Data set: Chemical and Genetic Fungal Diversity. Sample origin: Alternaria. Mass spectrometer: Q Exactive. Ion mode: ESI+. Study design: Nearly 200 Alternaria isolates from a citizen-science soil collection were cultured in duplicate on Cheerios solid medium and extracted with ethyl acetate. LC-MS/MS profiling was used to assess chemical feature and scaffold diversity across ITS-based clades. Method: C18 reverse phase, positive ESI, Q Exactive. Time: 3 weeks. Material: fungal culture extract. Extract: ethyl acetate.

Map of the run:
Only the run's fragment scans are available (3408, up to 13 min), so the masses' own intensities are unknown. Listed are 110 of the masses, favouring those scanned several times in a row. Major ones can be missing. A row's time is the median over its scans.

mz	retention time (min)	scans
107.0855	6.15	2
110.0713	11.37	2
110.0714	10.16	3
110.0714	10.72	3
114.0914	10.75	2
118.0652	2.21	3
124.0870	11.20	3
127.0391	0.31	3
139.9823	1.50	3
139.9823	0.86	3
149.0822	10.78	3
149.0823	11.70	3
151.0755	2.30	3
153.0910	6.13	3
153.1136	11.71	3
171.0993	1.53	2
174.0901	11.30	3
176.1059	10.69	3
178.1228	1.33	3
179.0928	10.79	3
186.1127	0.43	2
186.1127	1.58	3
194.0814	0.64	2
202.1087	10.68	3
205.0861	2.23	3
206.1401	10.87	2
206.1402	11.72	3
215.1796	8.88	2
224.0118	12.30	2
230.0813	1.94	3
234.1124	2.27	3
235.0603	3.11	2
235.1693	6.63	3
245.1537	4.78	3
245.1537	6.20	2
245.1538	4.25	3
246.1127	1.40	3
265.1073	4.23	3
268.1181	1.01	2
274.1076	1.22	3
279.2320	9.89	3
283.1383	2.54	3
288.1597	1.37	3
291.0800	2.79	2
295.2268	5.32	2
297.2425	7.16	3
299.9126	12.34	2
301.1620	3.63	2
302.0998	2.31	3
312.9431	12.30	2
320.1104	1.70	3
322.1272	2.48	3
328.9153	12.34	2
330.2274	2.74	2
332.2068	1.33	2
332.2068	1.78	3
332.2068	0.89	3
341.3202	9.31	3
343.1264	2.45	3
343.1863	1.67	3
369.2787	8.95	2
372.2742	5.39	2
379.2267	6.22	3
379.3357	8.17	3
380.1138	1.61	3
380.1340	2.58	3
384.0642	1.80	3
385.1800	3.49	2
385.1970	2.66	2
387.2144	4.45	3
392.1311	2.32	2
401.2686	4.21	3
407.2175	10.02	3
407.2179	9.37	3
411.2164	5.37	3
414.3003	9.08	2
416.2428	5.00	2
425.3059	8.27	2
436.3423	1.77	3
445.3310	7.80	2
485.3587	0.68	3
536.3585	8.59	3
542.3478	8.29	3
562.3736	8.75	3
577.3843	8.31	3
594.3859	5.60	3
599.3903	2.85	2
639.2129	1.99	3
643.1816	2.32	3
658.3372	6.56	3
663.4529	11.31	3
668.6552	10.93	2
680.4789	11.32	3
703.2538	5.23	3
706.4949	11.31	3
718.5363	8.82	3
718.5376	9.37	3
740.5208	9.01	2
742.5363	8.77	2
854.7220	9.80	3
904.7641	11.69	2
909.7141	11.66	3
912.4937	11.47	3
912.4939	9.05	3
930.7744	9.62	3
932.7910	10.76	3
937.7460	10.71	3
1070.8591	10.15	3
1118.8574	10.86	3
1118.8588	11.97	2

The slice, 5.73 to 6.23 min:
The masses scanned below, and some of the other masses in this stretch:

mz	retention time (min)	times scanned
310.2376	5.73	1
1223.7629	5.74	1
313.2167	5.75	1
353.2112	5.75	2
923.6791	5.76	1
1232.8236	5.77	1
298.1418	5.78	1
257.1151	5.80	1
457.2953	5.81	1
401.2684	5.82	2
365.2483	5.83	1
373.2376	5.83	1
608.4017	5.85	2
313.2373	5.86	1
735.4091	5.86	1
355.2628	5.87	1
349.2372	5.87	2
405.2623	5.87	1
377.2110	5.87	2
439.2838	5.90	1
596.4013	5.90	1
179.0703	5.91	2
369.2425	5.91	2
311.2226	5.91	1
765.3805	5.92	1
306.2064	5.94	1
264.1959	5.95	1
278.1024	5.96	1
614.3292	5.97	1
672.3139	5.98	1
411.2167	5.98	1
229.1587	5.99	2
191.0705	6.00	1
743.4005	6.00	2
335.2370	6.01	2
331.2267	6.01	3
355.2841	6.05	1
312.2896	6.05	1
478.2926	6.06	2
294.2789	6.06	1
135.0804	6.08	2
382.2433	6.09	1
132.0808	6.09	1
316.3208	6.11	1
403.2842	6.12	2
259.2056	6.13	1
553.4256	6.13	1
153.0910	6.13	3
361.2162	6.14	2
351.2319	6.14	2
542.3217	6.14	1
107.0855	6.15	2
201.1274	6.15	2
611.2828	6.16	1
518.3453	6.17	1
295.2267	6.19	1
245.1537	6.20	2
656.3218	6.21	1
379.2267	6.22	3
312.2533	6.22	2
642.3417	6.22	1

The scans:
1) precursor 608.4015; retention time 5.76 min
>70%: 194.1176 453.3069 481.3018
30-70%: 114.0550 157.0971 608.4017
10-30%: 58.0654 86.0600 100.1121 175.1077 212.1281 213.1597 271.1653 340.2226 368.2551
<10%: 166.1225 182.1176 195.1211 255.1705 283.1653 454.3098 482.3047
Ion formula C31H54N5O7+; adduct and structure open. Estimated probability 1.00. Likely class: Peptidomimetics.
Peak assignments: 58.0654 = C3H8N+; 86.0600 = C4H8NO+; 100.1121 = C6H14N+; 114.0550 = C5H8NO2+; 157.0971 = C7H13N2O2+; 166.1225 = C10H16NO+; 175.1077 = C7H15N2O3+; 182.1176 = C10H16NO2+; 194.1176 = C11H16NO2+; 212.1281 = C11H18NO3+; 213.1597 = C11H21N2O2+; 255.1705 = C13H23N2O3+; 271.1653 = C13H23N2O4+; 283.1653 = C14H23N2O4+; 340.2226 = C17H30N3O4+; 368.2551 = C19H34N3O4+; 453.3069 = C23H41N4O5+ loss of C8H13NO2; 481.3018 = C24H41N4O6+ loss of C7H13NO; 608.4017 = precursor

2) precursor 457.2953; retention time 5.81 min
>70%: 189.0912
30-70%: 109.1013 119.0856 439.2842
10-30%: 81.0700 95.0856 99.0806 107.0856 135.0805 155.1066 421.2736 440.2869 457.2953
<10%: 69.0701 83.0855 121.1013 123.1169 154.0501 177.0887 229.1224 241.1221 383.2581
Ion formula C28H41O5+; adduct and structure open. Estimated probability 1.00. Likely class: Steroids and steroid derivatives.
Peak assignments: 69.0701 = C5H9+; 81.0700 = C6H9+; 83.0855 = C6H11+; 95.0856 = C7H11+; 99.0806 = C6H11O+; 107.0856 = C8H11+; 109.1013 = C8H13+; 119.0856 = C9H11+; 121.1013 = C9H13+; 123.1169 = C9H15+; 135.0805 = C9H11O+; 155.1066 = C9H15O2+; 189.0912 = C12H13O2+; 229.1224 = C15H17O2+; 241.1221 = C16H17O2+; 383.2581 = C25H35O3+ loss of C3H6O2; 421.2736 = C28H37O3+ loss of 2 H2O; 439.2842 = C28H39O4+ loss of H2O; 457.2953 = precursor

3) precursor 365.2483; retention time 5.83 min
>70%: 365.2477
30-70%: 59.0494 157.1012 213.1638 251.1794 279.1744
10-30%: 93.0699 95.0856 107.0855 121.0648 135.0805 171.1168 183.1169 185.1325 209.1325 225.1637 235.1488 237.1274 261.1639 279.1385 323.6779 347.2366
Tentative composition C25H33O2+. Another ion of the same compound would help confirm this. Estimated probability 0.73.
Peak assignments: 59.0494 = C3H7O+; 93.0699 = C7H9+; 95.0856 = C7H11+; 107.0855 = C8H11+; 121.0648 = C8H9O+; 135.0805 = C9H11O+; 157.1012 = C12H13+; 171.1168 = C13H15+ loss of C12H18O2; 183.1169 = C14H15+ loss of C11H18O2; 185.1325 = C14H17+ loss of C11H16O2; 209.1325 = C16H17+ loss of C9H16O2; 213.1638 = C16H21+ loss of C9H12O2; 225.1637 = C17H21+ loss of C8H12O2; 235.1488 = C18H19+ loss of C7H14O2; 237.1274 = C17H17O+ loss of C8H16O; 251.1794 = C19H23+ loss of C6H10O2; 261.1639 = C20H21+ loss of C5H12O2; 279.1385 = C19H19O2+ loss of C6H14; 279.1744 = C20H23O+ loss of C5H10O; 347.2366 = C25H31O+ loss of H2O; 365.2477 = precursor

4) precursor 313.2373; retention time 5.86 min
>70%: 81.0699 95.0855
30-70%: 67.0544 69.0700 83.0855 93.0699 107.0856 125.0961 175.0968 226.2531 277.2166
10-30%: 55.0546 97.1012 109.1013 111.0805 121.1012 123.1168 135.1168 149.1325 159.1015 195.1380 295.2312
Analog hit: FA 18:2;O | [M+H]+ | delta +15.9949 | +O. Likely C18H32O4, observed as [M+H]+. The link is tentative.
Peak assignments: 55.0546 = C4H7+; 67.0544 = C5H7+; 69.0700 = C5H9+; 81.0699 = C6H9+; 83.0855 = C6H11+; 93.0699 = C7H9+; 95.0855 = C7H11+; 97.1012 = C7H13+; 107.0856 = C8H11+; 109.1013 = C8H13+; 111.0805 = C7H11O+; 121.1012 = C9H13+ loss of C9H20O4; 123.1168 = C9H15+ loss of C9H18O4; 125.0961 = C8H13O+ loss of C10H20O3; 135.1168 = C10H15+ loss of C8H18O4; 149.1325 = C11H17+ loss of C7H16O4; 277.2166 = C18H29O2+ loss of 2 H2O

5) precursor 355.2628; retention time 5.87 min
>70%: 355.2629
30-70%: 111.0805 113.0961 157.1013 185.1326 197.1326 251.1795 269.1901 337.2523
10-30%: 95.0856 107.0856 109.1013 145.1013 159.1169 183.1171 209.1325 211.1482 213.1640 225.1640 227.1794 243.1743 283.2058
Likely formula C24H34O2 ([M+H]+, ion C24H35O2+). Estimated probability 0.82.
Peak assignments: 95.0856 = C7H11+; 107.0856 = C8H11+; 109.1013 = C8H13+; 111.0805 = C7H11O+; 113.0961 = C7H13O+; 145.1013 = C11H13+; 157.1013 = C12H13+ loss of C12H22O2; 159.1169 = C12H15+ loss of C12H20O2; 183.1171 = C14H15+ loss of C10H20O2; 185.1326 = C14H17+ loss of C10H18O2; 197.1326 = C15H17+ loss of C9H18O2; 209.1325 = C16H17+ loss of C8H18O2; 211.1482 = C16H19+ loss of C8H16O2; 213.1640 = C16H21+ loss of C8H14O2; 225.1640 = C17H21+ loss of C7H14O2; 227.1794 = C17H23+ loss of C7H12O2; 243.1743 = C17H23O+ loss of C7H12O; 251.1795 = C19H23+ loss of C5H12O2; 269.1901 = C19H25O+ loss of C5H10O; 283.2058 = C20H27O+ loss of C4H8O; 337.2523 = C24H33O+ loss of H2O; 355.2629 = precursor
Chance of each structure: CC=C(C)C1C(C=CC=C(C)C(=O)CC)C2CC=C(C)CC2C2OC21C as [M+H]+ (in silico): 0.19; CC=C(C)C1C(C=CC=C(C)C(=O)CC)C2CCC(C)(O)CC2C2OC21C as [M+H-H2O]+: 0.05; something else: 0.76

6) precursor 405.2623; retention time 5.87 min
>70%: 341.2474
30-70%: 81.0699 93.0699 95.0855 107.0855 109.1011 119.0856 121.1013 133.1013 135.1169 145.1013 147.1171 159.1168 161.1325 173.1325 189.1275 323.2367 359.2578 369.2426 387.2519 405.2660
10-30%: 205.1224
Tentative composition C24H37O5+. Estimated probability 0.69.
Peak assignments: 81.0699 = C6H9+; 93.0699 = C7H9+; 95.0855 = C7H11+; 107.0855 = C8H11+; 109.1011 = C8H13+; 119.0856 = C9H11+; 121.1013 = C9H13+; 133.1013 = C10H13+; 135.1169 = C10H15+; 145.1013 = C11H13+; 147.1171 = C11H15+; 159.1168 = C12H15+; 161.1325 = C12H17+; 173.1325 = C13H17+; 189.1275 = C13H17O+; 205.1224 = C13H17O2+; 323.2367 = C23H31O+; 341.2474 = C23H33O2+ loss of CH2O2 + H2O; 359.2578 = C23H35O3+ loss of CH2O2; 369.2426 = C24H33O3+ loss of 2 H2O; 387.2519 = C24H35O4+ loss of H2O; 405.2660 = precursor

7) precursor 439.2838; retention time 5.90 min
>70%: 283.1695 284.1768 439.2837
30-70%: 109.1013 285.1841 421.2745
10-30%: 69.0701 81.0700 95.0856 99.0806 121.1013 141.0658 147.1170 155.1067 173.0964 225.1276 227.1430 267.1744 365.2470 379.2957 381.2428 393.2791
Ion formula C28H39O4+; adduct and structure open. Estimated probability 0.99.
Peak assignments: 69.0701 = C5H9+; 81.0700 = C6H9+; 95.0856 = C7H11+; 99.0806 = C6H11O+; 109.1013 = C8H13+; 121.1013 = C9H13+; 147.1170 = C11H15+; 155.1067 = C9H15O2+; 173.0964 = C12H13O+; 225.1276 = C16H17O+; 227.1430 = C16H19O+; 267.1744 = C19H23O+ loss of C9H16O3; 283.1695 = C19H23O2+ loss of C9H16O2; 284.1768 = C19H24O2+•; 285.1841 = C19H25O2+ loss of C9H14O2; 365.2470 = C25H33O2+ loss of C3H6O2; 381.2428 = C25H33O3+ loss of C3H6O; 393.2791 = C27H37O2+ loss of CH2O2; 421.2745 = C28H37O3+ loss of H2O; 439.2837 = precursor

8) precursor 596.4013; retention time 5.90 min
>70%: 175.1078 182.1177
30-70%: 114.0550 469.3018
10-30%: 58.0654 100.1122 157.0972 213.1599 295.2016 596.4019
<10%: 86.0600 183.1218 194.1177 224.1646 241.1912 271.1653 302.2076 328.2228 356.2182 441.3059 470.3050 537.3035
Likely formula C30H53N5O7 ([M+H]+, ion C30H54N5O7+). Estimated probability 0.99. Likely class: Peptidomimetics.
Peak assignments: 58.0654 = C3H8N+; 86.0600 = C4H8NO+; 100.1122 = C6H14N+; 114.0550 = C5H8NO2+; 157.0972 = C7H13N2O2+; 175.1078 = C7H15N2O3+; 182.1177 = C10H16NO2+; 213.1599 = C11H21N2O2+; 271.1653 = C13H23N2O4+; 295.2016 = C16H27N2O3+; 302.2076 = C14H28N3O4+; 328.2228 = C16H30N3O4+; 469.3018 = C23H41N4O6+ loss of C7H13NO; 596.4019 = precursor

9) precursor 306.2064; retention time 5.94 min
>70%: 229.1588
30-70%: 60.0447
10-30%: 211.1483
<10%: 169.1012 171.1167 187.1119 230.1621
Ion formula C18H28NO3+; adduct and structure open. Estimated probability 1.00.
Peak assignments: 187.1119 = C13H15O+ loss of C5H13NO2; 211.1483 = C16H19+; 229.1588 = C16H21O+ loss of C2H7NO2

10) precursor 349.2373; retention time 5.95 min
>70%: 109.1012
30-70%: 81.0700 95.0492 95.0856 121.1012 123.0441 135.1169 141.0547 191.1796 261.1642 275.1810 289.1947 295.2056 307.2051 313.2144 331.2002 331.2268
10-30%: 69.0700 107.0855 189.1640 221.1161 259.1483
Likely formula C21H32O4 ([M+H]+, ion C21H33O4+). Estimated probability 0.84. Likely class: Prenol lipids.
Peak assignments: 69.0700 = C5H9+; 81.0700 = C6H9+; 95.0492 = C6H7O+; 95.0856 = C7H11+; 107.0855 = C8H11+; 109.1012 = C8H13+; 121.1012 = C9H13+; 123.0441 = C7H7O2+; 135.1169 = C10H15+; 141.0547 = C7H9O3+; 189.1640 = C14H21+ loss of C7H12O4; 191.1796 = C14H23+ loss of C7H10O4; 261.1642 = C20H21+; 295.2056 = C21H27O+ loss of 3 H2O; 331.2268 = C21H31O3+ loss of H2O
Chance of each structure for C21H32O4 [M+H]+: ACTG toxin B, CC(C)=CCC=C(C)C1CCC(C)(O)C1CC1=C(O)CCC(O)C1=O: 0.05; Tricycloalternarene I, CC(C)=CCCC(C)(O)C1CCC2(C)OC3=C(CC12)C(=O)C(O)CC3: 0.03; CC(C)=CCCC(C)C1(O)CCC2(C)OC3=C(CC21)C(=O)C(O)CC3: 0.03; Tricycloalternarene a, CC(C)=CCCC(C)C1CCC(C)(O)C12CC1=C(O2)C(O)CCC1=O: 0.03; something else: 0.86

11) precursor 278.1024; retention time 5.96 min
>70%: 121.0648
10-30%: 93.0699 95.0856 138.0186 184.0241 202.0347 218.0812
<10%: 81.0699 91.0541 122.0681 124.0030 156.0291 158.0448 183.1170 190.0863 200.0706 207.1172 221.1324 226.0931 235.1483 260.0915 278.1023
Likely MCA17-1, CC=CC=CC=CC(O)=C1C(=O)NC(CC(=O)O)C1=O (C14H15NO5, [M+H]+). Estimated probability 0.73.
Peak assignments: 93.0699 = C7H9+ (piece *C=CC=CC=CC); 95.0856 = C7H11+ (piece *C=CC=CC=CC); 121.0648 = C8H9O+ loss of C6H7NO4; 138.0186 = C6H4NO3+ loss of C8H12O2; 156.0291 = C6H6NO4+ loss of C8H10O; 184.0241 = C7H6NO5+ (piece *C(O)=C1C(=O)NC(CC(=O)O)C1=O); 190.0863 = C11H12NO2+ loss of C3H4O3; 200.0706 = C12H10NO2+ loss of C2H6O3; 218.0812 = C12H12NO3+ (piece *C1NC(=O)C(=C(O)C=CC=CC=CC)C1=O); 260.0915 = C14H14NO4+ loss of H2O; 278.1023 = precursor
Chance of each structure for C14H15NO5 [M+H]+: MCA17-1, CC=CC=CC=CC(O)=C1C(=O)NC(CC(=O)O)C1=O: 0.73; something else: 0.27

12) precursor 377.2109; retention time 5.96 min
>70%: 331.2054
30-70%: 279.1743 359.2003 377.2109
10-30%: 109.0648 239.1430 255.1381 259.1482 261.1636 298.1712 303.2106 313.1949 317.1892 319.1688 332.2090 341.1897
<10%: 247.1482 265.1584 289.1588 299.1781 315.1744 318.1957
Ion formula C25H29O3+; adduct and structure open. Estimated probability 0.99.
Peak assignments: 109.0648 = C7H9O+; 239.1430 = C17H19O+ loss of C8H10O2; 247.1482 = C19H19+ loss of C6H10O3; 255.1381 = C17H19O2+ loss of C8H10O; 259.1482 = C20H19+ loss of C5H10O3; 261.1636 = C20H21+ loss of C5H8O3; 265.1584 = C19H21O+ loss of C6H8O2; 279.1743 = C20H23O+ loss of C5H6O2; 289.1588 = C21H21O+ loss of C4H8O2; 298.1712 = C23H22+•; 303.2106 = C23H27+ loss of C2H2O3; 313.1949 = C24H25+ loss of CH2O2 + H2O; 315.1744 = C23H23O+ loss of C2H6O2; 317.1892 = C23H25O+ loss of C2H4O2; 319.1688 = C22H23O2+ loss of C3H6O; 331.2054 = C24H27O+ loss of CH2O2; 341.1897 = C25H25O+ loss of 2 H2O; 359.2003 = C25H27O2+ loss of H2O; 377.2109 = precursor

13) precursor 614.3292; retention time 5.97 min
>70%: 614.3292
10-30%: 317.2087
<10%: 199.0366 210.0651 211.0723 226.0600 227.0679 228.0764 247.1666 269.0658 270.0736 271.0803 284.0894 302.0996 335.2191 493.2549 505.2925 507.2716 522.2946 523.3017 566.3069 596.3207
Tentative formulas, best first: C32H49NNaO9+ 0.48.

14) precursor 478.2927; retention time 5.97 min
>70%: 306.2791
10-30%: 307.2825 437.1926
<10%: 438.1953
[M+H]+ of C23H44NO7P; a weak lead is GP-NAE 18:2, CCCCCC=CCC=CCCCCCCCC(=O)NCCOP(=O)(O)OCC(O)CO or something close to it. Estimated probability 0.68. Likely class: Glycerophospholipids.
Peak assignments: 306.2791 = C20H36NO+ loss of C3H9O6P

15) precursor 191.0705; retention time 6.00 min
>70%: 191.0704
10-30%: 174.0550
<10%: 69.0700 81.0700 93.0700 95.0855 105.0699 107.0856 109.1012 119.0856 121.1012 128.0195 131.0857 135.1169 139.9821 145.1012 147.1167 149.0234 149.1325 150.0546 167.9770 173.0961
Ion formula C11H11O3+; adduct and structure open. May be an in-source fragment.

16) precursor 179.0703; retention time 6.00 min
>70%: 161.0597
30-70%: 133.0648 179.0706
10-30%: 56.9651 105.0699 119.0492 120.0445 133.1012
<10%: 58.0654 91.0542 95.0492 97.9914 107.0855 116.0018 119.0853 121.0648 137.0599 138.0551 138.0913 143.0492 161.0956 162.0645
Likely formula C10H10O3 ([M+H]+, ion C10H11O3+). Estimated probability 0.85.
Peak assignments: 91.0542 = C7H7+ loss of C3H4O3; 105.0699 = C8H9+ loss of C2H2O3; 107.0855 = C8H11+ loss of C2O3; 119.0492 = C8H7O+ loss of C2H4O2; 121.0648 = C8H9O+ loss of C2H2O2; 133.0648 = C9H9O+ loss of CH2O2; 143.0492 = C10H7O+ loss of 2 H2O; 161.0597 = C10H9O2+ loss of H2O; 179.0706 = precursor

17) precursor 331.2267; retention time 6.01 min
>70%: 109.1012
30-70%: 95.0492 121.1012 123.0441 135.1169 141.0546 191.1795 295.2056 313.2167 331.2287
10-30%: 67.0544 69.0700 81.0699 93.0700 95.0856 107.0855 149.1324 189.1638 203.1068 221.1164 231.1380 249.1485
Ion formula C21H31O3+; adduct and structure open. Estimated probability 1.00. Likely class: Prenol lipids.
Peak assignments: 67.0544 = C5H7+; 69.0700 = C5H9+; 81.0699 = C6H9+; 93.0700 = C7H9+; 95.0492 = C6H7O+; 95.0856 = C7H11+; 107.0855 = C8H11+; 109.1012 = C8H13+; 121.1012 = C9H13+; 123.0441 = C7H7O2+; 135.1169 = C10H15+ loss of C11H16O3; 141.0546 = C7H9O3+ loss of C14H22; 149.1324 = C11H17+ loss of C10H14O3; 189.1638 = C14H21+ loss of C7H10O3; 191.1795 = C14H23+ loss of C7H8O3; 203.1068 = C13H15O2+ loss of C8H16O; 221.1164 = C13H17O3+ loss of C8H14; 231.1380 = C15H19O2+ loss of C6H12O; 249.1485 = C15H21O3+ loss of C6H10; 295.2056 = C21H27O+ loss of 2 H2O; 313.2167 = C21H29O2+ loss of H2O; 331.2287 = precursor

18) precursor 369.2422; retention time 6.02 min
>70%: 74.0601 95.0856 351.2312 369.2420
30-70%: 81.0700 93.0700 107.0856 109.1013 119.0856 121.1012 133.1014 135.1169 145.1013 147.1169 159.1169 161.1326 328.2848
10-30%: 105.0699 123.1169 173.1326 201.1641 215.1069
Tentative composition C24H33O3+. Estimated probability 0.88.
Peak assignments: 81.0700 = C6H9+; 93.0700 = C7H9+; 95.0856 = C7H11+; 105.0699 = C8H9+; 107.0856 = C8H11+; 109.1013 = C8H13+; 119.0856 = C9H11+; 121.1012 = C9H13+; 123.1169 = C9H15+; 133.1014 = C10H13+; 135.1169 = C10H15+; 145.1013 = C11H13+; 147.1169 = C11H15+; 159.1169 = C12H15+; 161.1326 = C12H17+; 173.1326 = C13H17+ loss of C11H16O3; 201.1641 = C15H21+ loss of C9H12O3; 215.1069 = C14H15O2+ loss of C10H18O; 351.2312 = C24H31O2+ loss of H2O; 369.2420 = precursor

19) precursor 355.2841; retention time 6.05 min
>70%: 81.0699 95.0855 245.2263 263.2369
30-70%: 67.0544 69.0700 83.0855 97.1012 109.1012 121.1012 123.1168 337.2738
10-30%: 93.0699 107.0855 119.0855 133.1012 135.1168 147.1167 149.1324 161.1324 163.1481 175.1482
Ion formula C21H39O4+; adduct and structure open. Estimated probability 1.00.
Peak assignments: 67.0544 = C5H7+; 69.0700 = C5H9+; 81.0699 = C6H9+; 83.0855 = C6H11+; 93.0699 = C7H9+; 95.0855 = C7H11+; 97.1012 = C7H13+; 107.0855 = C8H11+; 109.1012 = C8H13+; 119.0855 = C9H11+; 121.1012 = C9H13+; 123.1168 = C9H15+; 133.1012 = C10H13+; 135.1168 = C10H15+; 147.1167 = C11H15+; 149.1324 = C11H17+; 161.1324 = C12H17+; 163.1481 = C12H19+ loss of C9H20O4; 175.1482 = C13H19+; 245.2263 = C18H29+; 263.2369 = C18H31O+ loss of C3H8O3; 337.2738 = C21H37O3+ loss of H2O

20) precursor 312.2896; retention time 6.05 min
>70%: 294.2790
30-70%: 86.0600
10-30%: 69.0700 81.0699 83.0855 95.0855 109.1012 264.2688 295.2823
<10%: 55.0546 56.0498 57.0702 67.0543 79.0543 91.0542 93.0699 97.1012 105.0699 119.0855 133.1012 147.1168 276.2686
Tentatively the lipid SPB 19:2;O2 (C19H37NO2, [M+H]+). Estimated probability 0.88.
Peak assignments: 55.0546 = C4H7+; 56.0498 = C3H6N+; 57.0702 = C4H9+; 67.0543 = C5H7+; 69.0700 = C5H9+; 79.0543 = C6H7+; 81.0699 = C6H9+; 83.0855 = C6H11+; 86.0600 = C4H8NO+; 91.0542 = C7H7+; 93.0699 = C7H9+; 95.0855 = C7H11+; 97.1012 = C7H13+; 105.0699 = C8H9+; 109.1012 = C8H13+; 119.0855 = C9H11+; 133.1012 = C10H13+; 147.1168 = C11H15+; 264.2688 = C18H34N+ loss of CH4O2; 276.2686 = C19H34N+ loss of 2 H2O; 294.2790 = C19H36NO+ loss of H2O

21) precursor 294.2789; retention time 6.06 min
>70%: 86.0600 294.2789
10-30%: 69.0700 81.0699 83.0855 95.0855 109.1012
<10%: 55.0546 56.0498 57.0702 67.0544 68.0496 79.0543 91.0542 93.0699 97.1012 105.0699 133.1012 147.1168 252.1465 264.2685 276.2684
Appears at about the same time as scan 20, and together they fit one molecule, C19H37NO2, as [M+H]+ there and [M+H-H2O]+ here. The ion is then C19H36NO+.
Peak assignments: 55.0546 = C4H7+; 56.0498 = C3H6N+; 57.0702 = C4H9+; 67.0544 = C5H7+; 68.0496 = C4H6N+; 69.0700 = C5H9+; 79.0543 = C6H7+; 81.0699 = C6H9+; 83.0855 = C6H11+; 86.0600 = C4H8NO+; 91.0542 = C7H7+; 93.0699 = C7H9+; 95.0855 = C7H11+ loss of C12H25NO; 97.1012 = C7H13+ loss of C12H23NO; 105.0699 = C8H9+; 109.1012 = C8H13+ loss of C11H23NO; 133.1012 = C10H13+; 147.1168 = C11H15+; 264.2685 = C18H34N+ loss of CH2O; 276.2684 = C19H34N+ loss of H2O; 294.2789 = precursor

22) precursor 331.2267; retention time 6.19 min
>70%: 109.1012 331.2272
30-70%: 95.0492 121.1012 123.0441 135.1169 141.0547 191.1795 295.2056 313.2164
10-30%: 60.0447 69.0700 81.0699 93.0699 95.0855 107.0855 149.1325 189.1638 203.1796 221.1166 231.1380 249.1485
Likely formula C21H30O3 ([M+H]+, ion C21H31O3+). Estimated probability 0.89. Likely class: Prenol lipids.
Peak assignments: 69.0700 = C5H9+; 81.0699 = C6H9+; 93.0699 = C7H9+; 95.0492 = C6H7O+; 95.0855 = C7H11+; 107.0855 = C8H11+; 109.1012 = C8H13+; 121.1012 = C9H13+; 123.0441 = C7H7O2+; 135.1169 = C10H15+ loss of C11H16O3; 141.0547 = C7H9O3+ loss of C14H22; 149.1325 = C11H17+ loss of C10H14O3; 189.1638 = C14H21+ loss of C7H10O3; 191.1795 = C14H23+ loss of C7H8O3; 203.1796 = C15H23+ loss of C6H8O3; 221.1166 = C13H17O3+ loss of C8H14; 231.1380 = C15H19O2+ loss of C6H12O; 249.1485 = C15H21O3+ loss of C6H10; 295.2056 = C21H27O+ loss of 2 H2O; 313.2164 = C21H29O2+ loss of H2O; 331.2272 = precursor

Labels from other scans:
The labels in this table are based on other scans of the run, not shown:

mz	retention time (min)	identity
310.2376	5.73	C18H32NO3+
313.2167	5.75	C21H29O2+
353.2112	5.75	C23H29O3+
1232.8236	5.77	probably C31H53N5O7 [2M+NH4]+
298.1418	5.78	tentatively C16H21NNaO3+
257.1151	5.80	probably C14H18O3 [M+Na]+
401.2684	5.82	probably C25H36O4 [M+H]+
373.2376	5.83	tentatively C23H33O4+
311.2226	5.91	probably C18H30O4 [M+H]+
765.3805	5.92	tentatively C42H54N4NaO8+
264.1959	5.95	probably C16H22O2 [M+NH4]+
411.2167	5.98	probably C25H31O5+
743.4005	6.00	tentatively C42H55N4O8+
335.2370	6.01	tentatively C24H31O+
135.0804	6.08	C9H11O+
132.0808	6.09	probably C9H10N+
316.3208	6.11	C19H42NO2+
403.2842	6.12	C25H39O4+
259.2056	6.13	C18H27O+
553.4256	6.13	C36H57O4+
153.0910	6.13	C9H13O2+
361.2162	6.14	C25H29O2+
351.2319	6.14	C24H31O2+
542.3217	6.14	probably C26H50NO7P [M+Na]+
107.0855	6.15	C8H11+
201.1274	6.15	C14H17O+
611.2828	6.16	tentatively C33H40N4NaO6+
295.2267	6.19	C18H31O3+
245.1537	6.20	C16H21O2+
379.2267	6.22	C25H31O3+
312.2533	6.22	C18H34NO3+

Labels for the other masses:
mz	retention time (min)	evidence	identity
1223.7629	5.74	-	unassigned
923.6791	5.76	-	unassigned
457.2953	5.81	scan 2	C28H41O5+
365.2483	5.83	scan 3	tentatively C25H33O2+
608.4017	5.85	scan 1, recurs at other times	C31H54N5O7+ (perhaps background, or a peak's tail)
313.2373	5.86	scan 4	probably C18H32O4 [M+H]+
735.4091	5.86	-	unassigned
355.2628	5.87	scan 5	probably C24H34O2 [M+H]+
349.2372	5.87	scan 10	probably C21H32O4 [M+H]+
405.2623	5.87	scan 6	tentatively C24H37O5+
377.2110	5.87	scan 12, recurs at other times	C25H29O3+ (perhaps background, or a peak's tail)
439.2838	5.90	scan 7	C28H39O4+
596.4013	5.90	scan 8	probably C30H53N5O7 [M+H]+
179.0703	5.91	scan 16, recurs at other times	probably C10H10O3 [M+H]+ (perhaps background, or a peak's tail)
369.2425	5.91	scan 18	tentatively C24H33O3+
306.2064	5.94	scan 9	C18H28NO3+
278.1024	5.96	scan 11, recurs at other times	likely MCA17-1, C14H15NO5 [M+H]+ (perhaps background, or a peak's tail)
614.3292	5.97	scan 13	unassigned
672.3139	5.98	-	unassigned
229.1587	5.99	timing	probably [M+H-H2O]+ of the molecule that gives 264.1959 (C16H22O2)
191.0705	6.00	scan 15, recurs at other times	probably C11H11O3+ (perhaps background, or a peak's tail)
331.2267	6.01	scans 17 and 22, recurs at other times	probably C21H30O3 [M+H]+ (perhaps background, or a peak's tail)
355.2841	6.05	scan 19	C21H39O4+
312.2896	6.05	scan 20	tentatively SPB 19:2;O2, C19H37NO2 [M+H]+
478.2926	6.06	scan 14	tentatively GP-NAE 18:2 or an isomer, C23H44NO7P [M+H]+
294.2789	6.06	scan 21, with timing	probably [M+H-H2O]+ of the molecule that gives 312.2896 (tentatively SPB 19:2;O2)
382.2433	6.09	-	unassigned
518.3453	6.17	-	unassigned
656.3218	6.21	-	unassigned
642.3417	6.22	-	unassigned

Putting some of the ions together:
- At 5.95 min, 2 masses probably come from one molecule, C16H22O2: 264.1959 [M+NH4]+ and 229.1587 [M+H-H2O]+.
- At 6.05 min, 2 masses probably come from one molecule, tentatively SPB 19:2;O2 (C19H37NO2): 312.2896 [M+H]+ and 294.2789 [M+H-H2O]+.